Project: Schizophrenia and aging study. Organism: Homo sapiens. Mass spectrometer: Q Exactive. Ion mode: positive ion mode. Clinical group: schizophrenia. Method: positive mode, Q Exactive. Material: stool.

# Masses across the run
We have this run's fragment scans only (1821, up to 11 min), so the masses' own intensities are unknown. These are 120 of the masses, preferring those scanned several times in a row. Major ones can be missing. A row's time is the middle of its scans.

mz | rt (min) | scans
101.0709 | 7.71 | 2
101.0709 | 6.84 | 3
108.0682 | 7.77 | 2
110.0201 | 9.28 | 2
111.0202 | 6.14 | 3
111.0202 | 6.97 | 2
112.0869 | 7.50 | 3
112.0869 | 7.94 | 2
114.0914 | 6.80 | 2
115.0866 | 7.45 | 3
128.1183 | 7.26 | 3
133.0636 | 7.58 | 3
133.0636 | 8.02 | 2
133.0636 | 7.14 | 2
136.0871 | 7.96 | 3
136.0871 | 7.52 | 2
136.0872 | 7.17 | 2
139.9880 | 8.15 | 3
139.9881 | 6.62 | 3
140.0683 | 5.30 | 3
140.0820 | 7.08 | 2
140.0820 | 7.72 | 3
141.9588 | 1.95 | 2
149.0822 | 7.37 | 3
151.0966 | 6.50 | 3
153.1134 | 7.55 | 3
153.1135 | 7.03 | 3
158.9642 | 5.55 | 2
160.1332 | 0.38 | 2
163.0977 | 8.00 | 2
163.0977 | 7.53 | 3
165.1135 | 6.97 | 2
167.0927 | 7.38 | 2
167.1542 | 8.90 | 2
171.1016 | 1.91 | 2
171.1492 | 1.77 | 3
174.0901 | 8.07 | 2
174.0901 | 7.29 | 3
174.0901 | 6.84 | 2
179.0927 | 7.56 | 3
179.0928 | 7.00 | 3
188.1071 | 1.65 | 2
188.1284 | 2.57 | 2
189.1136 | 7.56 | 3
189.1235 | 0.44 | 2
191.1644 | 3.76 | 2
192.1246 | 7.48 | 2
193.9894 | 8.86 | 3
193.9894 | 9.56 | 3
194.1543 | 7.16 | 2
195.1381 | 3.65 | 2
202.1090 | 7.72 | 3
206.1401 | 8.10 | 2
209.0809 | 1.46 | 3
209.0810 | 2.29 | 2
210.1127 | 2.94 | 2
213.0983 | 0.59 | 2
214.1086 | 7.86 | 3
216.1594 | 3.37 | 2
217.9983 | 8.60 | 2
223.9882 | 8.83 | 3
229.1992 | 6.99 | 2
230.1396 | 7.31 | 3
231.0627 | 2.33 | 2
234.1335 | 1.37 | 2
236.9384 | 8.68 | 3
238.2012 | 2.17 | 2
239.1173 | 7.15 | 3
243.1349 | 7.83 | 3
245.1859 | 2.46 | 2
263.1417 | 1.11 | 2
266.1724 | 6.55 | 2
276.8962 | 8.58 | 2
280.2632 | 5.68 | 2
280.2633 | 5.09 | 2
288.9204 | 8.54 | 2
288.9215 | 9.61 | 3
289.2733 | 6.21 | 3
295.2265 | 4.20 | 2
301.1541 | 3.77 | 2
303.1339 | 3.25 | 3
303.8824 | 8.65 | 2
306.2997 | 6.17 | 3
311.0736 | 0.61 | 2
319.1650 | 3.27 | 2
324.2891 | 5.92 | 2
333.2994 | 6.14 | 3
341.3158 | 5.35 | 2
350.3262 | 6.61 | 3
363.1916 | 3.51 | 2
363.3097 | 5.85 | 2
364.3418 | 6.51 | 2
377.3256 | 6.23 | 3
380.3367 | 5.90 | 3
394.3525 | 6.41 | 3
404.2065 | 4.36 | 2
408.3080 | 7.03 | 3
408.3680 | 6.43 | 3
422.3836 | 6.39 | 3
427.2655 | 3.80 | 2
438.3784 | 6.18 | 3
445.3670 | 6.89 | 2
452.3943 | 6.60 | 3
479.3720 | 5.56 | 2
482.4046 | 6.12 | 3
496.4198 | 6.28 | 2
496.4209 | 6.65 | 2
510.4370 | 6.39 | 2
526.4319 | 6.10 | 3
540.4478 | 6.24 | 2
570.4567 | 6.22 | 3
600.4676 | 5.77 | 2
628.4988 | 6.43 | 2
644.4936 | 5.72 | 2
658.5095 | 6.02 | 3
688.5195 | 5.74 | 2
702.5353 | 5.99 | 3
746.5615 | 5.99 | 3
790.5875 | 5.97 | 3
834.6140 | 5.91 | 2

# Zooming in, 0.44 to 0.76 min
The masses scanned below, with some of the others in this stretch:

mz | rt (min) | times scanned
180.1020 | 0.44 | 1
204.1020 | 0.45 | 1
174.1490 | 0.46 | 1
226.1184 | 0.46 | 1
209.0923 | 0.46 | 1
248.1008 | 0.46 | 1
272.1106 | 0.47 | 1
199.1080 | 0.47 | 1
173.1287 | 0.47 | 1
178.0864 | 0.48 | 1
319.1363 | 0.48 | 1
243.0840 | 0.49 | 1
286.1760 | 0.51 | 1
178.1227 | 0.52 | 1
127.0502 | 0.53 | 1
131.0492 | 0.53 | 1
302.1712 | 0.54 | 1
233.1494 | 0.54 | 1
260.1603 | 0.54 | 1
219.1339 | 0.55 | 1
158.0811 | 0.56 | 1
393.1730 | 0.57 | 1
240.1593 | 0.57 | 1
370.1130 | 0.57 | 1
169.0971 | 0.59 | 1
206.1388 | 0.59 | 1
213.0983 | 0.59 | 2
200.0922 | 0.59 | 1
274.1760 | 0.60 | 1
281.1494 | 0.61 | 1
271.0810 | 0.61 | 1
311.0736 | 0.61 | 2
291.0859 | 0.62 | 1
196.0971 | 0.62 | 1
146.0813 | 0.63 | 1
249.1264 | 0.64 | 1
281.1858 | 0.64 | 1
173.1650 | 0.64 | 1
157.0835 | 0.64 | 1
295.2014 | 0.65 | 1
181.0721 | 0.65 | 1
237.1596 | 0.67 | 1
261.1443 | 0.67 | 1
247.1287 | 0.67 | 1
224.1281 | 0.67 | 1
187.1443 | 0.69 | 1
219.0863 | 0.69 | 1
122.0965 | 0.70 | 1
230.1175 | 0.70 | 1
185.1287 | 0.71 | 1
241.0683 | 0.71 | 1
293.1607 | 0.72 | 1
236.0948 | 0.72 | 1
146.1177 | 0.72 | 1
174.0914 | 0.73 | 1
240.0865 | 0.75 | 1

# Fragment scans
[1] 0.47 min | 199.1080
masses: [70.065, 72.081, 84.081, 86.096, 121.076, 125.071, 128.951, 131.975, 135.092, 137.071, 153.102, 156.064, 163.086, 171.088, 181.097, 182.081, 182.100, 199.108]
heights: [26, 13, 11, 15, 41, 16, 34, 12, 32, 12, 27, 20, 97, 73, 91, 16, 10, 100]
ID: Composition C9H15N2O3+; not identified further. (p = 1.00).
Fragment ions:
70.065 C4H8N+ loss of C5H7NO3
72.081 C4H10N+ loss of C5H5NO3
84.081 C5H10N+ loss of C4H5NO3
86.096 C5H12N+ loss of C4H3NO3
121.076 C7H9N2+ loss of C2H6O3
125.071 C6H9N2O+ loss of C3H6O2
135.092 C8H11N2+ loss of CH2O2 + H2O
137.071 C7H9N2O+ loss of C2H6O2
153.102 C8H13N2O+ loss of CH2O2
163.086 C9H11N2O+ loss of 2 H2O
181.097 C9H13N2O2+ loss of H2O
182.081 C9H12NO3+ loss of NH3
199.108 C9H15N2O3+ precursor

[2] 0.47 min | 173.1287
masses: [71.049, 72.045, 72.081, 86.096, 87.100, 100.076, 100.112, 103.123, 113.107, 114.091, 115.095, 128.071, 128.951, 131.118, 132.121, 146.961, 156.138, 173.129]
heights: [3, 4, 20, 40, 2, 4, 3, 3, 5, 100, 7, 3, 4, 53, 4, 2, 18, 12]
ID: Putatively N-(4-acetamidobutyl)acetamide (C8H16N2O2, [M+H]+): CC(=O)NCCCCNC(C)=O.
Fragment ions:
71.049 C4H7O+ loss of C4H10N2O
72.045 C3H6NO+ loss of C5H11NO
72.081 C4H10N+ loss of C4H7NO2
86.096 C5H12N+ loss of C3H5NO2
100.076 C5H10NO+ (piece *CCCNC(C)=O)
103.123 C5H15N2+ loss of C3H2O2
113.107 C6H13N2+ loss of C2H4O2
114.091 C6H12NO+ (piece *CCCCNC(C)=O)
128.071 C6H10NO2+ loss of C2H7N
131.118 C6H15N2O+ loss of C2H2O
173.129 C8H17N2O2+ precursor

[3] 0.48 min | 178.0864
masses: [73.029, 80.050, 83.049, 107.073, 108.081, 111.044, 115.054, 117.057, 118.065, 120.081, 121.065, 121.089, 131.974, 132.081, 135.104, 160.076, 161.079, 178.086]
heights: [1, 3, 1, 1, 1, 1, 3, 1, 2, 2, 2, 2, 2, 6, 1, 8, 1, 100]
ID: Composition C10H12NO2+; not identified further. (p = 0.99).
Fragment ions:
73.029 C3H5O2+ loss of C7H7N
80.050 C5H6N+ loss of C5H6O2
83.049 C5H7O+ loss of C5H5NO
107.073 C7H9N+•
108.081 C7H10N+ loss of C3H2O2
111.044 C6H7O2+ loss of C4H5N
115.054 C9H7+ loss of CH5NO2
117.057 C8H7N+•
118.065 C8H8N+ loss of C2H4O2
120.081 C8H10N+ loss of C2H2O2
121.065 C8H9O+ loss of C2H3NO
121.089 C8H11N+•
132.081 C9H10N+ loss of CH2O2
160.076 C10H10NO+ loss of H2O
178.086 C10H12NO2+ precursor

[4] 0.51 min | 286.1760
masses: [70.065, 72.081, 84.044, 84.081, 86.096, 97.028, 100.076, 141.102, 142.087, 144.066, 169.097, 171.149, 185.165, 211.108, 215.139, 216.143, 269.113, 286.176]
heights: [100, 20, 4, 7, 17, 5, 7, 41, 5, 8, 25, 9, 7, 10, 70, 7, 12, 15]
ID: C13H24N3O4+; most likely C13H23N3O4 as [M+H]+. No structure assigned. (p = 0.95).
Fragment ions:
70.065 C4H8N+
72.081 C4H10N+
84.044 C4H6NO+
84.081 C5H10N+
86.096 C5H12N+
97.028 C5H5O2+ loss of C8H19N3O2
100.076 C5H10NO+ loss of C8H14N2O3
141.102 C7H13N2O+ loss of C6H11NO3
142.087 C7H12NO2+ loss of C6H12N2O2
144.066 C6H10NO3+ loss of C7H14N2O
169.097 C8H13N2O2+ loss of C5H11NO2
171.149 C9H19N2O+ loss of C4H5NO3
185.165 C10H21N2O+ loss of C3H3NO3
211.108 C10H15N2O3+ loss of C3H9NO
215.139 C10H19N2O3+ loss of C3H5NO
286.176 C13H24N3O4+ precursor
Possible structures for C13H23N3O4 [M+H]+ (probability):
Ala-Pro-Val, CC(N)C(=O)N1CCCC1C(=O)NC(C(=O)O)C(C)C: 0.11
none of these: 0.89

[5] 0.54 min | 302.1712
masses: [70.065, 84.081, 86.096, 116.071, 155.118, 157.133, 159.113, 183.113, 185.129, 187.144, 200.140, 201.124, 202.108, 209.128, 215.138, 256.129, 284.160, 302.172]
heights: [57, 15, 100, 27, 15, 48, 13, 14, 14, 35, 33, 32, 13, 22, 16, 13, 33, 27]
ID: C13H24N3O5+; most likely C13H23N3O5 as [M+H]+. No structure assigned. (p = 0.76).
Fragment ions:
70.065 C4H8N+
84.081 C5H10N+
86.096 C5H12N+
116.071 C5H10NO2+ loss of C8H14N2O3
155.118 C8H15N2O+ loss of C5H9NO4
157.133 C8H17N2O+ loss of C5H7NO4
159.113 C7H15N2O2+ loss of C6H9NO3
183.113 C9H15N2O2+ loss of C4H9NO3
185.129 C9H17N2O2+ loss of C4H7NO3
187.144 C9H19N2O2+ loss of C4H5NO3
200.140 C9H18N3O2+ loss of C4H6O3
201.124 C9H17N2O3+ loss of C4H7NO2
202.108 C9H16NO4+ loss of C4H8N2O
209.128 C11H17N2O2+ loss of C2H7NO3
215.138 C10H19N2O3+ loss of C3H5NO2
256.129 C11H18N3O4+ loss of C2H6O
284.160 C13H22N3O4+ loss of H2O
302.172 C13H24N3O5+ precursor

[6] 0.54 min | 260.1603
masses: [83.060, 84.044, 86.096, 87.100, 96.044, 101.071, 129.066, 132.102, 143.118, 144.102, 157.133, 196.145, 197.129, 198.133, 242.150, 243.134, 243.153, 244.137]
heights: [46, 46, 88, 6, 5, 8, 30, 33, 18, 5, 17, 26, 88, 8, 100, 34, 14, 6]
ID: C11H22N3O4+; most likely C11H21N3O4 as [M+H]+. No structure assigned. (p = 0.99). Class: Carboxylic acids and derivatives.
Fragment ions:
83.060 C4H7N2+ loss of C7H15NO4
84.044 C4H6NO+ loss of C7H16N2O3
86.096 C5H12N+ loss of C6H10N2O4
96.044 C5H6NO+ loss of C6H16N2O3
101.071 C4H9N2O+ loss of C7H13NO3
129.066 C5H9N2O2+ loss of C6H13NO2
132.102 C6H14NO2+ loss of C5H8N2O2
143.118 C7H15N2O+ loss of C4H7NO3
144.102 C7H14NO2+ loss of C4H8N2O2
157.133 C8H17N2O+ loss of C3H5NO3
196.145 C10H18N3O+ loss of CH2O2 + H2O
197.129 C10H17N2O2+ loss of CH5NO2
242.150 C11H20N3O3+ loss of H2O
243.134 C11H19N2O4+ loss of NH3
Possible structures for C11H21N3O4 [M+H]+ (probability):
Gln-Ile, CCC(C)C(NC(=O)C(N)CCC(N)=O)C(=O)O: 0.10
Gln-Leu, CC(C)CC(NC(=O)C(N)CCC(N)=O)C(=O)O: 0.06
none of these: 0.84

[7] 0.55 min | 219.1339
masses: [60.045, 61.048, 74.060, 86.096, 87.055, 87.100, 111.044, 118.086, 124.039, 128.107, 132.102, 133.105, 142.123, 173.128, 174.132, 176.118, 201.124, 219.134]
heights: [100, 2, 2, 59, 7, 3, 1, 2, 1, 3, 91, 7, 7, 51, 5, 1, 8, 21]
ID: Neutral formula C9H18N2O4 ([M+H]+); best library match Serylleucine, SMILES CC(C)CC(NC(=O)C(N)CO)C(=O)O. No standard was run, so an isomer is possible.
Fragment ions:
60.045 C2H6NO+ loss of C7H13NO3
86.096 C5H12N+ loss of C4H7NO4
87.055 C3H7N2O+ loss of C6H12O3
128.107 C7H14NO+ loss of C2H5NO3
132.102 C6H14NO2+ loss of C3H5NO2
173.128 C8H17N2O2+ loss of CH2O2
201.124 C9H17N2O3+ loss of H2O
219.134 C9H19N2O4+ precursor

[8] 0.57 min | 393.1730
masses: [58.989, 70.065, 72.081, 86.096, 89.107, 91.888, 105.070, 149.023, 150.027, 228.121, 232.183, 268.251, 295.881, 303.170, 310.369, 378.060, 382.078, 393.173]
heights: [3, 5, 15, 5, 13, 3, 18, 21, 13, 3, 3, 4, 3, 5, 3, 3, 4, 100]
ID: Fragments with one fitting formula: 105.070 C8H9+, 89.107 C4H13N2+, 86.096 C5H12N+, 72.081 C4H10N+, 70.065 C4H8N+. Commonly read as 86.096 (leucine or isoleucine immonium), 70.065 (proline immonium), though other structures fit.

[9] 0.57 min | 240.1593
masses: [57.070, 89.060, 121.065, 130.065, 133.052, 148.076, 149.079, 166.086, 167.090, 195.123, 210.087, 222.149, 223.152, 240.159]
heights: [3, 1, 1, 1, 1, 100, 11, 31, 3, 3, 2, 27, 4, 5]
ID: Salbutamol, CC(C)(C)NCC(O)c1ccc(O)c(CO)c1; C13H21NO3, [M+H]+. No standard was run. Some main peaks are unassigned, so the spectrum may be mixed.

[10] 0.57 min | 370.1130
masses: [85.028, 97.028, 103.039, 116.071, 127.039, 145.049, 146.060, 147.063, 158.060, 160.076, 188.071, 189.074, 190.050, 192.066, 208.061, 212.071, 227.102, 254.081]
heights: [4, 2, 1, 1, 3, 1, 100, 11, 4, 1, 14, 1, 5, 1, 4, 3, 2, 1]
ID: C16H20NO9+; most likely C16H19NO9 as [M+H]+. No structure assigned. (p = 0.89).
Fragment ions:
146.060 C9H8NO+
188.071 C11H10NO2+ loss of C5H10O7
190.050 C10H8NO3+ loss of C6H12O6
Possible structures for C16H19NO9 [M+H]+ (probability):
O=C(O)CC1(O)C(=O)N(C2OC(CO)C(O)C(O)C2O)c2ccccc21: 0.09
O=C(O)CC1(OC2OC(CO)C(O)C(O)C2O)C(=O)Nc2ccccc21: 0.05
none of these: 0.86

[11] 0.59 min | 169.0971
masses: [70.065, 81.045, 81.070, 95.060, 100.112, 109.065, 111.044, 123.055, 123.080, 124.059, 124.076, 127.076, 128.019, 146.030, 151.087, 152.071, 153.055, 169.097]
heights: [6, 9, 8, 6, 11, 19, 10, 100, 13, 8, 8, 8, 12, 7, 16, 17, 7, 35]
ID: C8H13N2O2+; most likely C8H12N2O2 as [M+H]+. No structure assigned. (p = 0.93).
Fragment ions:
70.065 C4H8N+ loss of C4H5NO2
81.045 C4H5N2+ loss of C4H8O2
81.070 C6H9+ loss of C2H4N2O2
95.060 C5H7N2+ loss of C3H6O2
109.065 C7H9O+ loss of CH4N2O
111.044 C6H7O2+ loss of C2H6N2
123.055 C6H7N2O+ loss of C2H6O
124.076 C7H10NO+ loss of CH3NO
127.076 C7H11O2+ loss of CH2N2
151.087 C8H11N2O+ loss of H2O
152.071 C8H10NO2+ loss of NH3
169.097 C8H13N2O2+ precursor
Possible structures for C8H12N2O2 [M+H]+ (probability):
ethyl 3-(1H-imidazol-4-yl)propanoate, CCOC(=O)CCc1c[nH]cn1: 0.33
none of these: 0.67

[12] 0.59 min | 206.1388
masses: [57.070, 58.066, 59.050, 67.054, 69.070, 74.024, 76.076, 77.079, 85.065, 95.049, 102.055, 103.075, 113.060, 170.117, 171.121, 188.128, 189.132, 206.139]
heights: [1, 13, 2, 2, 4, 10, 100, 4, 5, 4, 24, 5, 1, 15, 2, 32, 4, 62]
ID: C9H19NO4, seen as [M+H]+. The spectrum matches Dexpanthenol, CC(C)(CO)C(O)C(=O)NCCCO (MSI level 2). Belongs to Lipids and lipid-like molecules / Fatty Acyls.
Fragment ions:
57.070 C4H9+ loss of C5H11NO4
58.066 C3H8N+ loss of C6H12O4
59.050 C3H7O+ loss of C6H13NO3
67.054 C5H7+
69.070 C5H9+ loss of C4H11NO4
74.024 C2H4NO2+ loss of C7H16O2
76.076 C3H10NO+ loss of C6H10O3
85.065 C5H9O+ loss of C4H11NO3
95.049 C6H7O+
102.055 C4H8NO2+ (piece *C(=O)NCCCO)
103.075 C5H11O2+ (piece *C(O)C(C)(C)CO)
113.060 C6H9O2+
170.117 C9H16NO2+ loss of 2 H2O
188.128 C9H18NO3+ loss of H2O
206.139 C9H20NO4+ precursor

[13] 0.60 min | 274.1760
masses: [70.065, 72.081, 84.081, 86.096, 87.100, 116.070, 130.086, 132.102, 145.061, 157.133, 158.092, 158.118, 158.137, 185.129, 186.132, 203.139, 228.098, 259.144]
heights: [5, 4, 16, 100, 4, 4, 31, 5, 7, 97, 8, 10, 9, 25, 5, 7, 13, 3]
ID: C12H24N3O4+; most likely C12H23N3O4 as [M+H]+. No structure assigned. (p = 0.94).
Fragment ions:
70.065 C4H8N+
72.081 C4H10N+
84.081 C5H10N+ loss of C7H14N2O4
86.096 C5H12N+ loss of C7H12N2O4
130.086 C6H12NO2+ loss of C6H12N2O2
132.102 C6H14NO2+ loss of C6H10N2O2
145.061 C5H9N2O3+ loss of C7H15NO
157.133 C8H17N2O+ loss of C4H7NO3
158.092 C6H12N3O2+ loss of C6H12O2
158.118 C8H16NO2+ loss of C4H8N2O2
185.129 C9H17N2O2+ loss of C3H7NO2
203.139 C9H19N2O3+ loss of C3H5NO
Possible structures for C12H23N3O4 [M+H]+ (probability):
Ile-Ala-Ala, CCC(C)C(N)C(=O)NC(C)C(=O)NC(C)C(=O)O: 0.15
Leu-Ala-Ala, CC(C)CC(N)C(=O)NC(C)C(=O)NC(C)C(=O)O: 0.11
none of these: 0.74

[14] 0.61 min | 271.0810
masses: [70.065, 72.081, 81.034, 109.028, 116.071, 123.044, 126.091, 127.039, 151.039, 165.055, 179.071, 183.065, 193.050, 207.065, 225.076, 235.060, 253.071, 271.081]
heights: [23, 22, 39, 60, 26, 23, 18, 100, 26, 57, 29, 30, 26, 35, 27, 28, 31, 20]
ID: C12H15O7+ fits the precursor's mass; [M+H]+ of C12H14O7. Structure not assigned.
Fragment ions:
81.034 C5H5O+ loss of C7H10O6
109.028 C6H5O2+ loss of C6H10O5
123.044 C7H7O2+ loss of C5H8O5
127.039 C6H7O3+ loss of C6H8O4
151.039 C8H7O3+ loss of C4H8O4
165.055 C9H9O3+ loss of C3H6O4
179.071 C10H11O3+ loss of C2H4O4
183.065 C9H11O4+ loss of C3H4O3
193.050 C10H9O4+ loss of C2H6O3
207.065 C11H11O4+ loss of CH2O2 + H2O
225.076 C11H13O5+ loss of CH2O2
235.060 C12H11O5+ loss of 2 H2O
253.071 C12H13O6+ loss of H2O
271.081 C12H15O7+ precursor

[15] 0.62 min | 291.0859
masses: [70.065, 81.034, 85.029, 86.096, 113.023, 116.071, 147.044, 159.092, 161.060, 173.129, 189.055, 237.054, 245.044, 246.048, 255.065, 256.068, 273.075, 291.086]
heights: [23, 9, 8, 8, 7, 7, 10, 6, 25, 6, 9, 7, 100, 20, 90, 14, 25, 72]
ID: Mass differences fit H2O to 273.075, 2 H2O to 255.065, C2H6O to 245.044. Fragments with one fitting formula: 159.092 C10H11N2+, 116.071 C5H10NO2+, 113.023 C5H5O3+, 86.096 C5H12N+, 85.029 C4H5O2+, 81.034 C5H5O+, 70.065 C4H8N+. Commonly read as 70.065 (proline immonium), though other structures fit.

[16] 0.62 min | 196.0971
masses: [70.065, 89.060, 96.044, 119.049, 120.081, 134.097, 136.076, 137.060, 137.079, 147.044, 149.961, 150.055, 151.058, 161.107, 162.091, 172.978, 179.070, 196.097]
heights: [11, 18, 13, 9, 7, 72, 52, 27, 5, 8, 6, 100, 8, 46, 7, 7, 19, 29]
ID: C10H14NO3+; most likely C10H13NO3 as [M+H]+. No structure assigned. (p = 0.75).
Fragment ions:
70.065 C4H8N+ loss of C6H6O3
89.060 C4H9O2+ loss of C6H5NO
96.044 C5H6NO+ loss of C5H8O2
119.049 C8H7O+ loss of C2H7NO2
120.081 C8H10N+ loss of C2H4O3
134.097 C9H12N+ loss of CH2O3
136.076 C8H10NO+ loss of C2H4O2
137.060 C8H9O2+ loss of C2H5NO
147.044 C9H7O2+
150.055 C8H8NO2+ loss of C2H6O
179.070 C10H11O3+ loss of NH3
196.097 C10H14NO3+ precursor

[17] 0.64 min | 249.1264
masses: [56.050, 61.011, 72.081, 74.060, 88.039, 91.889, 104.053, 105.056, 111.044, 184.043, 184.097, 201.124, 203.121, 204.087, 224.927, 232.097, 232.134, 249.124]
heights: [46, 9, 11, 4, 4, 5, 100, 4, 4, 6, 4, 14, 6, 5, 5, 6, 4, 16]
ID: Formula C10H20N2O3S, ion [M+H]+. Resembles met-val (CSCCC(N)C(=O)NC(C(=O)O)C(C)C) but not peak for peak; possibly an isomer. Compound class: Organic acids and derivatives > Carboxylic acids and derivatives.
Fragment ions:
56.050 C3H6N+ loss of C7H15NO3S
61.011 C2H5S+ loss of C8H16N2O3
72.081 C4H10N+ loss of C6H11NO3S
74.060 C3H8NO+ loss of C7H13NO2S
104.053 C4H10NS+ loss of C6H11NO3
184.097 C9H14NO3+
201.124 C9H17N2O3+ loss of CH4S
203.121 C9H19N2OS+ loss of CH2O2

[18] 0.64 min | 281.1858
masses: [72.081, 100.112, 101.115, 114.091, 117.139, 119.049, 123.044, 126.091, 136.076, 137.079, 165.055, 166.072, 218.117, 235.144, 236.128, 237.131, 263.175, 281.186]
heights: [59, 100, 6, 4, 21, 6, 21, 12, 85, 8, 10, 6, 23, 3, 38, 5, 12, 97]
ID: C15H25N2O3+; most likely C15H24N2O3 as [M+H]+. No structure assigned. (p = 0.77).
Fragment ions:
72.081 C4H10N+
100.112 C6H14N+ loss of C9H11NO3
117.139 C6H17N2+ loss of C9H8O3
119.049 C8H7O+ loss of C7H18N2O2
123.044 C7H7O2+ loss of C8H18N2O
126.091 C7H12NO+ loss of C8H13NO2
136.076 C8H10NO+ loss of C7H15NO2
165.055 C9H9O3+ loss of C6H16N2
218.117 C13H16NO2+
236.128 C13H18NO3+ loss of C2H7N
263.175 C15H23N2O2+ loss of H2O
281.186 C15H25N2O3+ precursor

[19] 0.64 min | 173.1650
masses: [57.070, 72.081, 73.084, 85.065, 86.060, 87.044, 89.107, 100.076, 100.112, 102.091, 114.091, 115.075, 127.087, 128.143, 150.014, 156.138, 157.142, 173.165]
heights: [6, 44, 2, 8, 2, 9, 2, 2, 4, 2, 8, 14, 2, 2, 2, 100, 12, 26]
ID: C9H21N2O+; most likely C9H20N2O as [M+H]+. No structure assigned. (p = 0.98). Class: Carboximidic acids and derivatives.
Fragment ions:
57.070 C4H9+ loss of C5H12N2O
72.081 C4H10N+ loss of C5H11NO
85.065 C5H9O+ loss of C4H12N2
100.112 C6H14N+ loss of C3H7NO
114.091 C6H12NO+ loss of C3H9N
156.138 C9H18NO+ loss of NH3
173.165 C9H21N2O+ precursor

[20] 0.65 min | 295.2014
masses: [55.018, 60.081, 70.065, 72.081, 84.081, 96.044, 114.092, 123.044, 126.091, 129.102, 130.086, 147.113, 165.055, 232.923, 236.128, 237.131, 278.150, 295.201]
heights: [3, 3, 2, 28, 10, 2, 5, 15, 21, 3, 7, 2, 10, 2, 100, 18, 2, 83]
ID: Composition C16H27N2O3+; not identified further. (p = 0.99).
Fragment ions:
72.081 C4H10N+
84.081 C5H10N+
114.092 C6H12NO+ loss of C10H15NO2
123.044 C7H7O2+ loss of C9H20N2O
126.091 C7H12NO+ loss of C9H15NO2
130.086 C6H12NO2+ loss of C10H15NO
165.055 C9H9O3+ loss of C7H18N2
236.128 C13H18NO3+ loss of C3H9N
295.201 C16H27N2O3+ precursor

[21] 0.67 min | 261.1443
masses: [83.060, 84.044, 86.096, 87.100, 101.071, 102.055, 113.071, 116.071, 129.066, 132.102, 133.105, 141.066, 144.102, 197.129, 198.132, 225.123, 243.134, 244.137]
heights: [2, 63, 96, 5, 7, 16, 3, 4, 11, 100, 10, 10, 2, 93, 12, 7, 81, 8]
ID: C11H21N2O5+; most likely C11H20N2O5 as [M+H]+. No structure assigned. (p = 0.98). Class: Carboxylic acids and derivatives.
Fragment ions:
84.044 C4H6NO+ loss of C7H15NO4
86.096 C5H12N+ loss of C6H9NO5
101.071 C4H9N2O+ loss of C7H12O4
102.055 C4H8NO2+ loss of C7H13NO3
129.066 C5H9N2O2+ loss of C6H12O3
132.102 C6H14NO2+ loss of C5H7NO3
141.066 C6H9N2O2+ loss of C5H12O3
197.129 C10H17N2O2+ loss of CH2O2 + H2O
225.123 C11H17N2O3+ loss of 2 H2O
243.134 C11H19N2O4+ loss of H2O
Possible structures for C11H20N2O5 [M+H]+ (probability):
glutamylisoleucine, CCC(C)C(NC(=O)C(N)CCC(=O)O)C(=O)O: 0.43
Glu-Leu, CC(C)CC(NC(=O)C(N)CCC(=O)O)C(=O)O: 0.03
gamma-Glu-Ile, CCC(C)C(NC(=O)CCC(N)C(=O)O)C(=O)O: 0.03
none of these: 0.51

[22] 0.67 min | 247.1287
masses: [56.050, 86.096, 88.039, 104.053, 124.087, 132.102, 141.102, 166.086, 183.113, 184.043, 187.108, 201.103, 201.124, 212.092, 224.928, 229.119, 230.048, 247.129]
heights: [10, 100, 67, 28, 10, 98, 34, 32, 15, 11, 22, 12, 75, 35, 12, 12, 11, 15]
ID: Level 2: aspartylleucine | C10H18N2O5 | [M+H]+ | CC(C)CC(NC(=O)C(N)CC(=O)O)C(=O)O Isomers are not excluded.
Fragment ions:
56.050 C3H6N+ loss of C7H13NO5
86.096 C5H12N+ loss of C5H7NO5
88.039 C3H6NO2+ loss of C7H13NO3
132.102 C6H14NO2+ loss of C4H5NO3
141.102 C7H13N2O+ loss of C3H6O4
166.086 C9H12NO2+
183.113 C9H15N2O2+ loss of CH2O2 + H2O
187.108 C8H15N2O3+ loss of C2H4O2
201.124 C9H17N2O3+ loss of CH2O2
212.092 C10H14NO4+ loss of H2O + NH3
229.119 C10H17N2O4+ loss of H2O
247.129 C10H19N2O5+ precursor

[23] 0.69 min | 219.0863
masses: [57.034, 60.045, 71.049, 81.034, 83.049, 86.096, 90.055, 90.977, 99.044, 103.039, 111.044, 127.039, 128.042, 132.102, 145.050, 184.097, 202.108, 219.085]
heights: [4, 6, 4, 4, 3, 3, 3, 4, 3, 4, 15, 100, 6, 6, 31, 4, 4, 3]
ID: C9H15O6+; most likely C9H14O6 as [M+H]+. No structure assigned. (p = 0.73).
Fragment ions:
71.049 C4H7O+ loss of C5H8O5
103.039 C4H7O3+ loss of C5H8O3
111.044 C6H7O2+ loss of C3H8O4
127.039 C6H7O3+ loss of C3H8O3
145.050 C6H9O4+ loss of C3H6O2
219.085 C9H15O6+ precursor

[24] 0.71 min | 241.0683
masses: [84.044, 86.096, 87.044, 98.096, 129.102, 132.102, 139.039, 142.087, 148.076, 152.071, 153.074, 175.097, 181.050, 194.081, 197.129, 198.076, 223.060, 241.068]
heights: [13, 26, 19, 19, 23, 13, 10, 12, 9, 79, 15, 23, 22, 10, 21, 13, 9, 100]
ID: Comes out with scan 23, and together they fit one molecule, C9H14O6, as [M+H]+ there and [M+Na]+ here. From this scan alone: Fragments with one fitting formula: 87.044 C4H7O2+, 84.044 C4H6NO+. Commonly read as 84.044 (glutamate or glutamine fragment), though other structures fit.

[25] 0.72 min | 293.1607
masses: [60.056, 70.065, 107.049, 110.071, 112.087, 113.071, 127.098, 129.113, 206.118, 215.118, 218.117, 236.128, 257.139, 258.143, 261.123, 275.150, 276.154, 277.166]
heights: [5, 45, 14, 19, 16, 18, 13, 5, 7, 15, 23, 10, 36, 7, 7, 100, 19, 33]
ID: Tentative composition C14H21N4O3+. (p = 0.53).
Fragment ions:
70.065 C4H8N+
107.049 C7H7O+ loss of C7H14N4O2
110.071 C5H8N3+ loss of C9H13NO3
112.087 C5H10N3+ loss of C9H11NO3
113.071 C5H9N2O+ loss of C9H12N2O2
127.098 C5H11N4+ loss of C9H10O3
129.113 C5H13N4+ loss of C9H8O3
206.118 C12H16NO2+ loss of C2H5N3O
215.118 C13H15N2O+ loss of CH6N2O2
218.117 C13H16NO2+ loss of CH5N3O
236.128 C13H18NO3+ loss of CH3N3
257.139 C14H17N4O+ loss of 2 H2O
275.150 C14H19N4O2+ loss of H2O
Possible structures for C14H20N4O3 [M+H]+ (probability):
N=C(N)NCCCCNC(=O)C(=O)Cc1ccc(O)cc1 (in silico): 0.09
NC(N)=NCCCC(N)C(=O)OC(=O)Cc1ccccc1: 0.04
none of these: 0.87

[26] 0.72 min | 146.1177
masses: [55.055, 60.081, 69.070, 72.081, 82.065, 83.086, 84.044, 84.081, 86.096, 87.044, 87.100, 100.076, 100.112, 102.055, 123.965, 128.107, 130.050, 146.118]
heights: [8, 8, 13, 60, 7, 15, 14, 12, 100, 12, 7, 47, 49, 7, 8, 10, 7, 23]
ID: Composition C7H16NO2+; not identified further. (p = 1.00). Class: Carboxylic acids and derivatives.
Fragment ions:
55.055 C4H7+ loss of C3H9NO2
60.081 C3H10N+ loss of C4H6O2
69.070 C5H9+ loss of C2H7NO2
72.081 C4H10N+ loss of C3H6O2
82.065 C5H8N+
83.086 C6H11+ loss of CH5NO2
84.044 C4H6NO+
84.081 C5H10N+ loss of C2H6O2
86.096 C5H12N+ loss of C2H4O2
87.044 C4H7O2+ loss of C3H9N
100.076 C5H10NO+ loss of C2H6O
100.112 C6H14N+ loss of CH2O2
102.055 C4H8NO2+ loss of C3H8
128.107 C7H14NO+ loss of H2O
146.118 C7H16NO2+ precursor

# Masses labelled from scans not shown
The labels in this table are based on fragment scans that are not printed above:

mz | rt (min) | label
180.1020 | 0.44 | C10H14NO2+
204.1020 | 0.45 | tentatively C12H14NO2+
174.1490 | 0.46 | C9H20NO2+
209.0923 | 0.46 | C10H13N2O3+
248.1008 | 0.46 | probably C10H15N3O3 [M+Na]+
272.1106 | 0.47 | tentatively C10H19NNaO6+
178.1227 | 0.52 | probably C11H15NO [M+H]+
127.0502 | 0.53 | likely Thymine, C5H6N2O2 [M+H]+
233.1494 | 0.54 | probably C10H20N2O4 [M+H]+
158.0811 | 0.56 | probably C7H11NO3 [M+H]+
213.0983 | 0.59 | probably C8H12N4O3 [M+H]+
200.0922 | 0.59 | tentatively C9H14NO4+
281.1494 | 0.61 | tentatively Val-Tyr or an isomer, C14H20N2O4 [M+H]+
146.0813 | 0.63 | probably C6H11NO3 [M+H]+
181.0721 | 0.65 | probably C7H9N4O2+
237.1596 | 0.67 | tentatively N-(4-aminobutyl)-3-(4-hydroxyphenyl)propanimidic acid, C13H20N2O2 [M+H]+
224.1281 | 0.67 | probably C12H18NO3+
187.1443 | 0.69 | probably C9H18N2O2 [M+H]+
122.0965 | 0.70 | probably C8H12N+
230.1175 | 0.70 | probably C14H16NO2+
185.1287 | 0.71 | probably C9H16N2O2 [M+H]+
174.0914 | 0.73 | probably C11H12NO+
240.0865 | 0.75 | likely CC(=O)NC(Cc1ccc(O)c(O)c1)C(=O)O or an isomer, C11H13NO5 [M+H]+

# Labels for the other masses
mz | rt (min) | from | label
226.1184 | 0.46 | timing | probably [M+H]+ of the molecule that gives 248.1008 (C10H15N3O3)
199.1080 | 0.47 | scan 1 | C9H15N2O3+
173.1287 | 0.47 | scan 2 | putatively N-(4-acetamidobutyl)acetamide, C8H16N2O2 [M+H]+
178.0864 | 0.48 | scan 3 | C10H12NO2+
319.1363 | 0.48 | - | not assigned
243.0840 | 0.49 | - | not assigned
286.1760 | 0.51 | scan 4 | probably C13H23N3O4 [M+H]+
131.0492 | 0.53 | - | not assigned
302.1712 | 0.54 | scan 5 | probably C13H23N3O5 [M+H]+
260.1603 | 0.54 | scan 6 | probably C11H21N3O4 [M+H]+
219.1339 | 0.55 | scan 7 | putatively Serylleucine or an isomer, C9H18N2O4 [M+H]+
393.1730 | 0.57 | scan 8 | not assigned
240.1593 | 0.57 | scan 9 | likely Salbutamol, C13H21NO3 [M+H]+ (the spectrum may be mixed)
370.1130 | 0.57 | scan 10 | probably C16H19NO9 [M+H]+
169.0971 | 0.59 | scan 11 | probably C8H12N2O2 [M+H]+
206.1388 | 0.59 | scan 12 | putatively Dexpanthenol, C9H19NO4 [M+H]+
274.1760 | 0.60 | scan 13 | probably C12H23N3O4 [M+H]+
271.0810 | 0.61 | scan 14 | probably C12H14O7 [M+H]+
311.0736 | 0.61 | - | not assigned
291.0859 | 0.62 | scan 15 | not assigned
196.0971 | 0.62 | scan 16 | probably C10H13NO3 [M+H]+
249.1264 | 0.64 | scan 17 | tentatively met-val or an isomer, C10H20N2O3S [M+H]+
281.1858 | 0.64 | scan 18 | probably C15H24N2O3 [M+H]+
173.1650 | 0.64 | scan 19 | probably C9H20N2O [M+H]+
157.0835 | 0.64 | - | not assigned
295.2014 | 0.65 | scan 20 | C16H27N2O3+
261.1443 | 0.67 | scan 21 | probably C11H20N2O5 [M+H]+
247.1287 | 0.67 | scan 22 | putatively aspartylleucine or an isomer, C10H18N2O5 [M+H]+
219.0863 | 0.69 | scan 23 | probably C9H14O6 [M+H]+
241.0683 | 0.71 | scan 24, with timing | probably [M+Na]+ of the molecule that gives 219.0863 (C9H14O6)
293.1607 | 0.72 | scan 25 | tentatively C14H21N4O3+
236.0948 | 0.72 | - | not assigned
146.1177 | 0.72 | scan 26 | C7H16NO2+

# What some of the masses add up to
- At 0.46 min, 2 masses probably come from one molecule, C10H15N3O3: 248.1008 [M+Na]+ and 226.1184 [M+H]+.
- At 0.69 min, 2 masses probably come from one molecule, C9H14O6: 219.0863 [M+H]+ and 241.0683 [M+Na]+.